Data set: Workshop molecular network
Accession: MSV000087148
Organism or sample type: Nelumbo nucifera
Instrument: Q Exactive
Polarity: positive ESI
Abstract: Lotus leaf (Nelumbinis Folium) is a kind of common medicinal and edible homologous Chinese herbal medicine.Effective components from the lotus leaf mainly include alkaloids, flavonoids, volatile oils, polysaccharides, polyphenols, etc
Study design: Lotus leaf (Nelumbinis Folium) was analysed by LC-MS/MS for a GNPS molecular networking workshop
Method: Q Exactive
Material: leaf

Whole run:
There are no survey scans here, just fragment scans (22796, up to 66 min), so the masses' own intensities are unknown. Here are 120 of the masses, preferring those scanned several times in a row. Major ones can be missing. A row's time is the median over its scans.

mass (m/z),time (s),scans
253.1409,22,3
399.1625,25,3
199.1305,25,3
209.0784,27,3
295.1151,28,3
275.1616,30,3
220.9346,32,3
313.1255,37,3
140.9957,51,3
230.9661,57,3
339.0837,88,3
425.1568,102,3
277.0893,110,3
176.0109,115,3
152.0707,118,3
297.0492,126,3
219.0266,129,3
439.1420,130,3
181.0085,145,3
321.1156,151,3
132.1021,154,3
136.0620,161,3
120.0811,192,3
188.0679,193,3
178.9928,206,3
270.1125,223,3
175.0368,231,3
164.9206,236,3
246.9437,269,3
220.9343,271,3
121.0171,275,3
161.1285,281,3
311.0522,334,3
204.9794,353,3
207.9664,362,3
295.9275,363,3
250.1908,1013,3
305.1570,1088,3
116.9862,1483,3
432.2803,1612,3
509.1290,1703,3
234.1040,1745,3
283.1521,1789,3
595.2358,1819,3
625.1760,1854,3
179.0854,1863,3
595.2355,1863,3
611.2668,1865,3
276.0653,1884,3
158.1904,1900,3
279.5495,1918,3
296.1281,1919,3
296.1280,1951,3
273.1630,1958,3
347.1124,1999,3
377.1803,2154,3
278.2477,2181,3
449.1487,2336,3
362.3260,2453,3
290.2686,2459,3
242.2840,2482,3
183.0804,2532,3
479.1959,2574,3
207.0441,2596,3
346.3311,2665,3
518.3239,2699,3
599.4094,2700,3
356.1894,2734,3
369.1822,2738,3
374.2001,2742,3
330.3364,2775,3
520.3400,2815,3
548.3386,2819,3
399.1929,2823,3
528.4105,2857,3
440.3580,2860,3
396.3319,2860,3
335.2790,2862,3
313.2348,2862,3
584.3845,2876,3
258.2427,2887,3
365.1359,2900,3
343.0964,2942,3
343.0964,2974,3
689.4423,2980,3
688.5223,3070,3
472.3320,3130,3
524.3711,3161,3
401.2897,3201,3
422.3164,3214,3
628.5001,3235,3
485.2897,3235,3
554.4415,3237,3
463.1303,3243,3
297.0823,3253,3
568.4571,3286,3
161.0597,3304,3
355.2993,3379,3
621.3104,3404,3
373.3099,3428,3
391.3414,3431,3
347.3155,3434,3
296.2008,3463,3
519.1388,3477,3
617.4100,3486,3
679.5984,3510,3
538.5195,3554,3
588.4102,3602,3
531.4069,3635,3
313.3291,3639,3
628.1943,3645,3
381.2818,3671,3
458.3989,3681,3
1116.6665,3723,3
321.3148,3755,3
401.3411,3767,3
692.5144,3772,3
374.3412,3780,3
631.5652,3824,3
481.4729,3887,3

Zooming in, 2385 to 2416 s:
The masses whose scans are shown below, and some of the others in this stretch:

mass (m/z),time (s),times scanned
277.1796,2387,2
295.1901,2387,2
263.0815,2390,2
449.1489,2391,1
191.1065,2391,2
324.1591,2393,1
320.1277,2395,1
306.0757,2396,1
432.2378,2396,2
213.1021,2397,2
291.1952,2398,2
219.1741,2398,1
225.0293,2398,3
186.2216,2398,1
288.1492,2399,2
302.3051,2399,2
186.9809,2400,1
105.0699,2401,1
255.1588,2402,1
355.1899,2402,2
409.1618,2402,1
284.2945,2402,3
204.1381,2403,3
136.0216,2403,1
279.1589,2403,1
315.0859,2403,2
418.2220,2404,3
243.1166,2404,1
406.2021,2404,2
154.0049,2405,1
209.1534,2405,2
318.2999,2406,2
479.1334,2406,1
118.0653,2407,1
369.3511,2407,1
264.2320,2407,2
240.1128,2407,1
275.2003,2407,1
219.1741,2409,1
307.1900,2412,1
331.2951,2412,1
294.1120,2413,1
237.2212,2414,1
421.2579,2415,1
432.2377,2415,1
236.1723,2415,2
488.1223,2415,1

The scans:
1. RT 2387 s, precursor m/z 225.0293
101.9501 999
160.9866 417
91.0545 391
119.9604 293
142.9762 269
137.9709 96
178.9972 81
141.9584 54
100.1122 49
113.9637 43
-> Reads as inorganic or metal-containing ion. Estimated probability 0.80.

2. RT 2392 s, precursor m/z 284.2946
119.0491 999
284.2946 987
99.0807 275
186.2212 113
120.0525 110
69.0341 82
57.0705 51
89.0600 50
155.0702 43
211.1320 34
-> Likely formula C18H37NO ([M+H]+, ion C18H38NO+).

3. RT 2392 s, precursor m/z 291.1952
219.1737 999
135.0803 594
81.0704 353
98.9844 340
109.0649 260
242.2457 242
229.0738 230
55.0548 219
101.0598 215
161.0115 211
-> Ion formula C18H27O3+; adduct and structure open. Estimated probability 0.98.
Assigned peaks:
55.0548 C4H7+
81.0704 C6H9+
101.0598 C5H9O2+ (C13H18O lost)
109.0649 C7H9O+ (C11H18O2 lost)
135.0803 C9H11O+ (C9H16O2 lost)
219.1737 C15H23O+ (C3H4O2 lost)

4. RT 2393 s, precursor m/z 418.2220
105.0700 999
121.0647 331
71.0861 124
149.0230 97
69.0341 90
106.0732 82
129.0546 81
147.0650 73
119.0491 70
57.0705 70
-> Tentative composition C23H32NO6+. Estimated probability 0.67.
Assigned peaks:
57.0705 C4H9+
69.0341 C4H5O+
71.0861 C5H11+
105.0700 C8H9+
119.0491 C8H7O+
121.0647 C8H9O+
129.0546 C6H9O3+
147.0650 C6H11O4+
149.0230 C8H5O3+

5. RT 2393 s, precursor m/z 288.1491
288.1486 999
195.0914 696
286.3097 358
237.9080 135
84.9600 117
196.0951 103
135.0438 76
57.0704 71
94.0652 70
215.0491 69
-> Tentatively C.I. Basic Red 9, N=C1C=CC(=C(c2ccc(N)cc2)c2ccc(N)cc2)C=C1 or a related isomer (C19H17N3, [M+H]+). Estimated probability 0.67.
Assigned peaks:
57.0704 C4H9+
94.0652 C6H8N+ (C13H10N2 lost)
195.0914 C13H11N2+ (C6H7N lost)
288.1486 C19H18N3+ (precursor)
Ranked candidates for C19H17N3 [M+H]+:
C.I. Basic Red 9, N=C1C=CC(=C(c2ccc(N)cc2)c2ccc(N)cc2)C=C1 (18%)
N=C1C=CC(=C(c2cccc(N)c2)c2cccc(N)c2)C=C1 (9%)
other (73%)

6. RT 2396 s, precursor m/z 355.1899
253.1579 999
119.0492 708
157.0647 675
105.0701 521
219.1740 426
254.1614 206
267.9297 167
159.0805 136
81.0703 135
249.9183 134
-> Likely formula C22H26O4 ([M+H]+, ion C22H27O4+). Estimated probability 0.83. Likely class: Steroids and steroid derivatives.
Assigned peaks:
81.0703 C6H9+
105.0701 C8H9+
119.0492 C8H7O+
157.0647 C11H9O+ (C11H18O3 lost)
159.0805 C11H11O+ (C11H16O3 lost)
219.1740 C15H23O+ (C7H4O3 lost)
Ranked candidates for C22H26O4 [M+H]+:
CC(=O)Oc1ccc2c(c1)C=CC1C2CCC2(C)C(OC(C)=O)CCC12 (in silico) (11%)
other (89%)

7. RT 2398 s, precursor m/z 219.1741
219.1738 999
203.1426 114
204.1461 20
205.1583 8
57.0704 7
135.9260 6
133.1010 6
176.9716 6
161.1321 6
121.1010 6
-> Likely formula C15H22O ([M+H]+, ion C15H23O+). Estimated probability 0.90.
Assigned peaks:
57.0704 C4H9+ (C11H14O lost)
121.1010 C9H13+ (C6H10O lost)
133.1010 C10H13+ (C5H10O lost)
161.1321 C12H17+ (C3H6O lost)
203.1426 C14H19O+ (CH4 lost)
205.1583 C14H21O+ (CH2 lost)
219.1738 C15H23O+ (precursor)
Ranked candidates for C15H22O [M+H]+:
3,5-Di-tert-butylbenzaldehyde, CC(C)(C)c1cc(C=O)cc(C(C)(C)C)c1 (16%)
other (84%)

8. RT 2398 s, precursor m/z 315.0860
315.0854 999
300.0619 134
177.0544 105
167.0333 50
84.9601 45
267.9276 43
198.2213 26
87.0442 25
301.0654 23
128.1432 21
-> Likely formula C17H14O6 ([M+H]+, ion C17H15O6+).

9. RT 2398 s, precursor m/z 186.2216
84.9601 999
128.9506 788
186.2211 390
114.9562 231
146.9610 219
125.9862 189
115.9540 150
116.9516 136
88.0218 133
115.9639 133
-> Reads as inorganic or metal-containing ion. Estimated probability 0.80.

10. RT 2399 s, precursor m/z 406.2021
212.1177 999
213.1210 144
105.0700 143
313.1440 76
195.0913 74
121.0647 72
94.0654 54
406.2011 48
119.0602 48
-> Ion formula C26H24N5+; adduct and structure open. Estimated probability 0.98. Likely class: Benzene and substituted derivatives.
Assigned peaks:
94.0654 C6H8N+
105.0700 C8H9+
119.0602 C7H7N2+
195.0913 C13H11N2+
212.1177 C13H14N3+ (C13H10N2 lost)
406.2011 C26H24N5+ (precursor)

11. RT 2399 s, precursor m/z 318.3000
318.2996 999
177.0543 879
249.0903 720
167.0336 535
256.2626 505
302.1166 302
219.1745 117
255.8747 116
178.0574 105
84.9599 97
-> Tentative composition C18H40NO3+. Some main peaks are unassigned, so the spectrum may be mixed.

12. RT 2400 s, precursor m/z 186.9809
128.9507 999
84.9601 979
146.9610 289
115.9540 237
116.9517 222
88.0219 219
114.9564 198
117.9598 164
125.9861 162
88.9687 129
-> Unknown.

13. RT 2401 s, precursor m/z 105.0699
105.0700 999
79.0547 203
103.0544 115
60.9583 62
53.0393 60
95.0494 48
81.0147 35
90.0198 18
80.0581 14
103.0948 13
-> Ion formula C8H9+; adduct and structure open. May be an in-source fragment. Estimated probability 0.90.
Assigned peaks:
53.0393 C4H5+ (C4H4 lost)
79.0547 C6H7+ (C2H2 lost)
105.0700 C8H9+ (precursor)

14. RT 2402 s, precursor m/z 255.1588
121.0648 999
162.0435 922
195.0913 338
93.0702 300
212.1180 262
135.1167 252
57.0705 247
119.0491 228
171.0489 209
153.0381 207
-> Likely formula C14H22O4 ([M+H]+, ion C14H23O4+). Estimated probability 0.77.
Assigned peaks:
57.0705 C4H9+ (C10H14O4 lost)
93.0702 C7H9+ (C7H14O4 lost)
119.0491 C8H7O+
121.0648 C8H9O+ (C6H14O3 lost)
135.1167 C10H15+ (C4H8O4 lost)

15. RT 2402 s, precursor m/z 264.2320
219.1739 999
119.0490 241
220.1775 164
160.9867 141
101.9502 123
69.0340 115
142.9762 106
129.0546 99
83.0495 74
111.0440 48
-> Ion formula C17H30NO+; adduct and structure open. Estimated probability 0.97.
Assigned peaks:
69.0340 C4H5O+ (C13H25N lost)
83.0495 C5H7O+ (C12H23N lost)
119.0490 C8H7O+
219.1739 C15H23O+ (C2H7N lost)

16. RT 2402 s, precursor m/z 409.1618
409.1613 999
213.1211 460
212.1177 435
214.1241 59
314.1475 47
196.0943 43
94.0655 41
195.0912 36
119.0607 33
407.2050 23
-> Fragments with one fitting formula: 119.0607 C7H7N2+, 94.0655 C6H8N+.

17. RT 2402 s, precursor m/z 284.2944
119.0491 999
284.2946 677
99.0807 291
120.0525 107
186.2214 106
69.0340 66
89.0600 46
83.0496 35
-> Likely formula C18H37NO ([M+H]+, ion C18H38NO+).

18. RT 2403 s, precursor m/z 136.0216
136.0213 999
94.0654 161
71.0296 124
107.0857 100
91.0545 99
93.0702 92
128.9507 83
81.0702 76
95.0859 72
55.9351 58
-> Tentative composition C7H6NS+. The call may need more than this one scan.

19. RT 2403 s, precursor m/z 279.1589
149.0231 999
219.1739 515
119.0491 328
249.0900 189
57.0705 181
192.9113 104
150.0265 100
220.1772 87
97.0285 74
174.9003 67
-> Likely formula C16H22O4 ([M+H]+, ion C16H23O4+). Estimated probability 0.95. Likely class: Benzene and substituted derivatives.
Assigned peaks:
57.0705 C4H9+
97.0285 C5H5O2+ (C11H18O2 lost)
119.0491 C8H7O+ (C8H16O3 lost)
149.0231 C8H5O3+ (C8H18O lost)
Ranked candidates for C16H22O4 [M+H]+:
Dibutyl phthalate, CCCCOC(=O)c1ccccc1C(=O)OCCCC (18%)
Diisobutyl phthalate, CC(C)COC(=O)c1ccccc1C(=O)OCC(C)C (6%)
MEHP, CCCCC(CC)COC(=O)c1ccccc1C(=O)O (3%)
other (73%)

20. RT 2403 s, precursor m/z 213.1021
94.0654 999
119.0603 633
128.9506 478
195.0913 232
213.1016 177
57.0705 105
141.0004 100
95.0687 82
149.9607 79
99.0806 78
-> [M+H]+ of C13H12N2O, probably 1,3-Diphenylurea, O=C(Nc1ccccc1)Nc1ccccc1. Estimated probability 0.73. Likely class: Benzene and substituted derivatives.
Assigned peaks:
94.0654 C6H8N+ (piece *Nc1ccccc1)
119.0603 C7H7N2+ (C6H6O lost)
195.0913 C13H11N2+ (H2O lost)
213.1016 C13H13N2O+ (precursor)
Ranked candidates for C13H12N2O [M+H]+:
1,3-Diphenylurea, O=C(Nc1ccccc1)Nc1ccccc1 (73%)
other (27%)

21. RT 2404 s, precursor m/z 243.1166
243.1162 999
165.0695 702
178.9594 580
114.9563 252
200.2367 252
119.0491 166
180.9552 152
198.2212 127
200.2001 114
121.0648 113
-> Tentative composition C19H15+. The call may need more than this one scan.

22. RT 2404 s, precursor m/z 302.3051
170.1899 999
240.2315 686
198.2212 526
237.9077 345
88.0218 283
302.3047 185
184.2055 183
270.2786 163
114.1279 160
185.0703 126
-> Ion formula C18H40NO2+; adduct and structure open. Estimated probability 0.98.
Assigned peaks:
114.1279 C7H16N+ (C11H24O2 lost)
170.1899 C11H24N+ (C7H16O2 lost)
184.2055 C12H26N+ (C6H14O2 lost)
198.2212 C13H28N+ (C5H12O2 lost)
240.2315 C15H30NO+
270.2786 C17H36NO+ (CH4O lost)
302.3047 C18H40NO2+ (precursor)

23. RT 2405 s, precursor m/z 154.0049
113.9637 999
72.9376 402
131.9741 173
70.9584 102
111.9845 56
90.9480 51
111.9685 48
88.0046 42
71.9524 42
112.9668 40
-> Reads as inorganic or metal-containing ion. Estimated probability 0.80.

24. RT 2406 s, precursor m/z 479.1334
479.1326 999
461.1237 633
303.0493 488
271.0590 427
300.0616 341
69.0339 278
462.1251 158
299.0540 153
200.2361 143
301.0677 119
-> Tentative composition C26H23O9+.

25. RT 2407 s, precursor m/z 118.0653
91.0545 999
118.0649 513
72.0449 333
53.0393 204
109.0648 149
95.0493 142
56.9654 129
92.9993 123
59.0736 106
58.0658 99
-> Ion formula C8H8N+; adduct and structure open. Estimated probability 0.90.
Assigned peaks:
53.0393 C4H5+ (C4H3N lost)
91.0545 C7H7+ (HCN lost)
118.0649 C8H8N+ (precursor)

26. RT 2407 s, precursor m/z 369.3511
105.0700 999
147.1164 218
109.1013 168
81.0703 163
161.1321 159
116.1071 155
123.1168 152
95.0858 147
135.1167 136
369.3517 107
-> Ion formula C27H45+; adduct and structure open. Estimated probability 1.00. Likely class: Steroids and steroid derivatives.
Assigned peaks:
81.0703 C6H9+
95.0858 C7H11+
105.0700 C8H9+
109.1013 C8H13+
123.1168 C9H15+
135.1167 C10H15+
147.1164 C11H15+
161.1321 C12H17+
369.3517 C27H45+ (precursor)

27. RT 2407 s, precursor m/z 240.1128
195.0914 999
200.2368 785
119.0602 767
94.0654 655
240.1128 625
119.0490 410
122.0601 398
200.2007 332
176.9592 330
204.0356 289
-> Likely formula C14H13N3O ([M+H]+, ion C14H14N3O+). Estimated probability 0.92.
Assigned peaks:
94.0654 C6H8N+ (C8H6N2O lost)
119.0490 C8H7O+ (C6H7N3 lost)
119.0602 C7H7N2+ (C7H7NO lost)
122.0601 C7H8NO+ (C7H6N2 lost)
195.0914 C13H11N2+ (CH3NO lost)
240.1128 C14H14N3O+ (precursor)

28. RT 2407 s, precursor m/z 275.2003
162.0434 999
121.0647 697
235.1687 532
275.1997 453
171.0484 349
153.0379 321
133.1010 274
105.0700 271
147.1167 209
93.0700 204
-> Ion formula C18H27O2+; adduct and structure open. Estimated probability 1.00.
Assigned peaks:
93.0700 C7H9+ (C11H18O2 lost)
105.0700 C8H9+ (C10H18O2 lost)
121.0647 C8H9O+ (C10H18O lost)
133.1010 C10H13+ (C8H14O2 lost)
147.1167 C11H15+ (C7H12O2 lost)
235.1687 C15H23O2+ (C3H4 lost)
275.1997 C18H27O2+ (precursor)

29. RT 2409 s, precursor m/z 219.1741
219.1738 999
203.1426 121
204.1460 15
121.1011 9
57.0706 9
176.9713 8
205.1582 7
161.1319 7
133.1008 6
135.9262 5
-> Likely formula C15H22O ([M+H]+, ion C15H23O+). Estimated probability 0.91.
Assigned peaks:
57.0706 C4H9+ (C11H14O lost)
121.1011 C9H13+ (C6H10O lost)
133.1008 C10H13+ (C5H10O lost)
161.1319 C12H17+ (C3H6O lost)
203.1426 C14H19O+ (CH4 lost)
205.1582 C14H21O+ (CH2 lost)
219.1738 C15H23O+ (precursor)

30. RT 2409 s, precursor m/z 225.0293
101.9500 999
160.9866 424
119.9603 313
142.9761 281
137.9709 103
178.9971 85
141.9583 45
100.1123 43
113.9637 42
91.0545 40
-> Reads as inorganic or metal-containing ion. Estimated probability 0.80.

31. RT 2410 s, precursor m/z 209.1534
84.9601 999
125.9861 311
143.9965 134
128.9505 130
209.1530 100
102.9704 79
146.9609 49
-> Tentative composition C13H21O2+. The call may need more than this one scan. Some main peaks are unassigned, so the spectrum may be mixed.

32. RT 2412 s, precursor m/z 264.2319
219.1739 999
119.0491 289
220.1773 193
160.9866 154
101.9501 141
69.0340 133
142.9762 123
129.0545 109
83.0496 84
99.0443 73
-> Ion formula C17H30NO+; adduct and structure open. Estimated probability 0.97.
Assigned peaks:
69.0340 C4H5O+ (C13H25N lost)
83.0496 C5H7O+ (C12H23N lost)
119.0491 C8H7O+
219.1739 C15H23O+ (C2H7N lost)

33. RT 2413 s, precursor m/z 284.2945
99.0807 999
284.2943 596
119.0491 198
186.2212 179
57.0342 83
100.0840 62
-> Likely formula C18H37NO ([M+H]+, ion C18H38NO+). Estimated probability 0.91.
Assigned peaks:
57.0342 C3H5O+
99.0807 C6H11O+ (C12H27N lost)
186.2212 C12H28N+ (C6H10O lost)
284.2943 C18H38NO+ (precursor)

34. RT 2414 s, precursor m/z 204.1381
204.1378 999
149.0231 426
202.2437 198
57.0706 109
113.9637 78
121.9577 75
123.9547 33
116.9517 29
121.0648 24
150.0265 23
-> Tentative composition C13H18NO+.

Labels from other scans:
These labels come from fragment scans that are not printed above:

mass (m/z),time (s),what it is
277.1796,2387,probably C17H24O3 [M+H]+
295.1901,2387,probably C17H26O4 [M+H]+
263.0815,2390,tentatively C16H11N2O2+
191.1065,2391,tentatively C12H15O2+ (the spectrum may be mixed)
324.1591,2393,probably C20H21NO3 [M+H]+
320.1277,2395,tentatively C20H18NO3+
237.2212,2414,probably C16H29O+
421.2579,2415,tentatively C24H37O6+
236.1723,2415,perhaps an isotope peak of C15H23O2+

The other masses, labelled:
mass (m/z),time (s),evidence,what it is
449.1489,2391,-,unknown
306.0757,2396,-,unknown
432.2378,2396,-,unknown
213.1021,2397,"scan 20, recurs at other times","likely 1,3-Diphenylurea, C13H12N2O [M+H]+, usually a lab contaminant (perhaps background, or a peak's tail)"
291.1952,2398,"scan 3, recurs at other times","C18H27O3+ (perhaps background, or a peak's tail)"
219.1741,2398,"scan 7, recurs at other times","probably C15H22O [M+H]+ (perhaps background, or a peak's tail)"
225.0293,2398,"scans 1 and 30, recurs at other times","probably an inorganic or metal-containing ion (perhaps background, or a peak's tail)"
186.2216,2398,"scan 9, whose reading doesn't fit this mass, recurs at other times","unknown (perhaps background, or a peak's tail)"
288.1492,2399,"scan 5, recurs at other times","tentatively C.I. Basic Red 9 or an isomer, C19H17N3 [M+H]+, usually a lab contaminant (perhaps background, or a peak's tail)"
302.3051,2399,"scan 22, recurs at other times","C18H40NO2+ (perhaps background, or a peak's tail)"
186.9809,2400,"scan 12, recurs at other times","unknown (perhaps background, or a peak's tail)"
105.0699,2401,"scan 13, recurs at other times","C8H9+ (perhaps background, or a peak's tail)"
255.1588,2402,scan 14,probably C14H22O4 [M+H]+
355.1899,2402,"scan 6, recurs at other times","probably C22H26O4 [M+H]+ (perhaps background, or a peak's tail)"
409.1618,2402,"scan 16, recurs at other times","unknown (perhaps background, or a peak's tail)"
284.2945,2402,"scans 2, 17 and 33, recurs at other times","probably C18H37NO [M+H]+ (perhaps background, or a peak's tail)"
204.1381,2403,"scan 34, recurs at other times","tentatively C13H18NO+ (perhaps background, or a peak's tail)"
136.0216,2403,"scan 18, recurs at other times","tentatively C7H6NS+ (perhaps background, or a peak's tail)"
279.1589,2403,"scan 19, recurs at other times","probably C16H22O4 [M+H]+ (perhaps background, or a peak's tail)"
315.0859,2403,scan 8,probably C17H14O6 [M+H]+
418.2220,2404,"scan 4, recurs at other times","tentatively C23H32NO6+ (perhaps background, or a peak's tail)"
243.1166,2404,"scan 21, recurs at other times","tentatively C19H15+ (perhaps background, or a peak's tail)"
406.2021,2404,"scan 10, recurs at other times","C26H24N5+ (perhaps background, or a peak's tail)"
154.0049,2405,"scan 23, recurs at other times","probably an inorganic or metal-containing ion (perhaps background, or a peak's tail)"
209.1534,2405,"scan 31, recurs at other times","tentatively C13H21O2+ (the spectrum may be mixed) (perhaps background, or a peak's tail)"
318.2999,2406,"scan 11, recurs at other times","tentatively C18H40NO3+ (the spectrum may be mixed) (perhaps background, or a peak's tail)"
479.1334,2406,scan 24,tentatively C26H23O9+
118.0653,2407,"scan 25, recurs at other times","C8H8N+ (perhaps background, or a peak's tail)"
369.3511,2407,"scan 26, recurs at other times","C27H45+ (perhaps background, or a peak's tail)"
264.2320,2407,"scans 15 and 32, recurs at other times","C17H30NO+ (perhaps background, or a peak's tail)"
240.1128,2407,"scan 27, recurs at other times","probably C14H13N3O [M+H]+ (perhaps background, or a peak's tail)"
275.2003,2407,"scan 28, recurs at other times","C18H27O2+ (perhaps background, or a peak's tail)"
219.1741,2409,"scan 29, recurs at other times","probably C15H22O [M+H]+ (perhaps background, or a peak's tail)"
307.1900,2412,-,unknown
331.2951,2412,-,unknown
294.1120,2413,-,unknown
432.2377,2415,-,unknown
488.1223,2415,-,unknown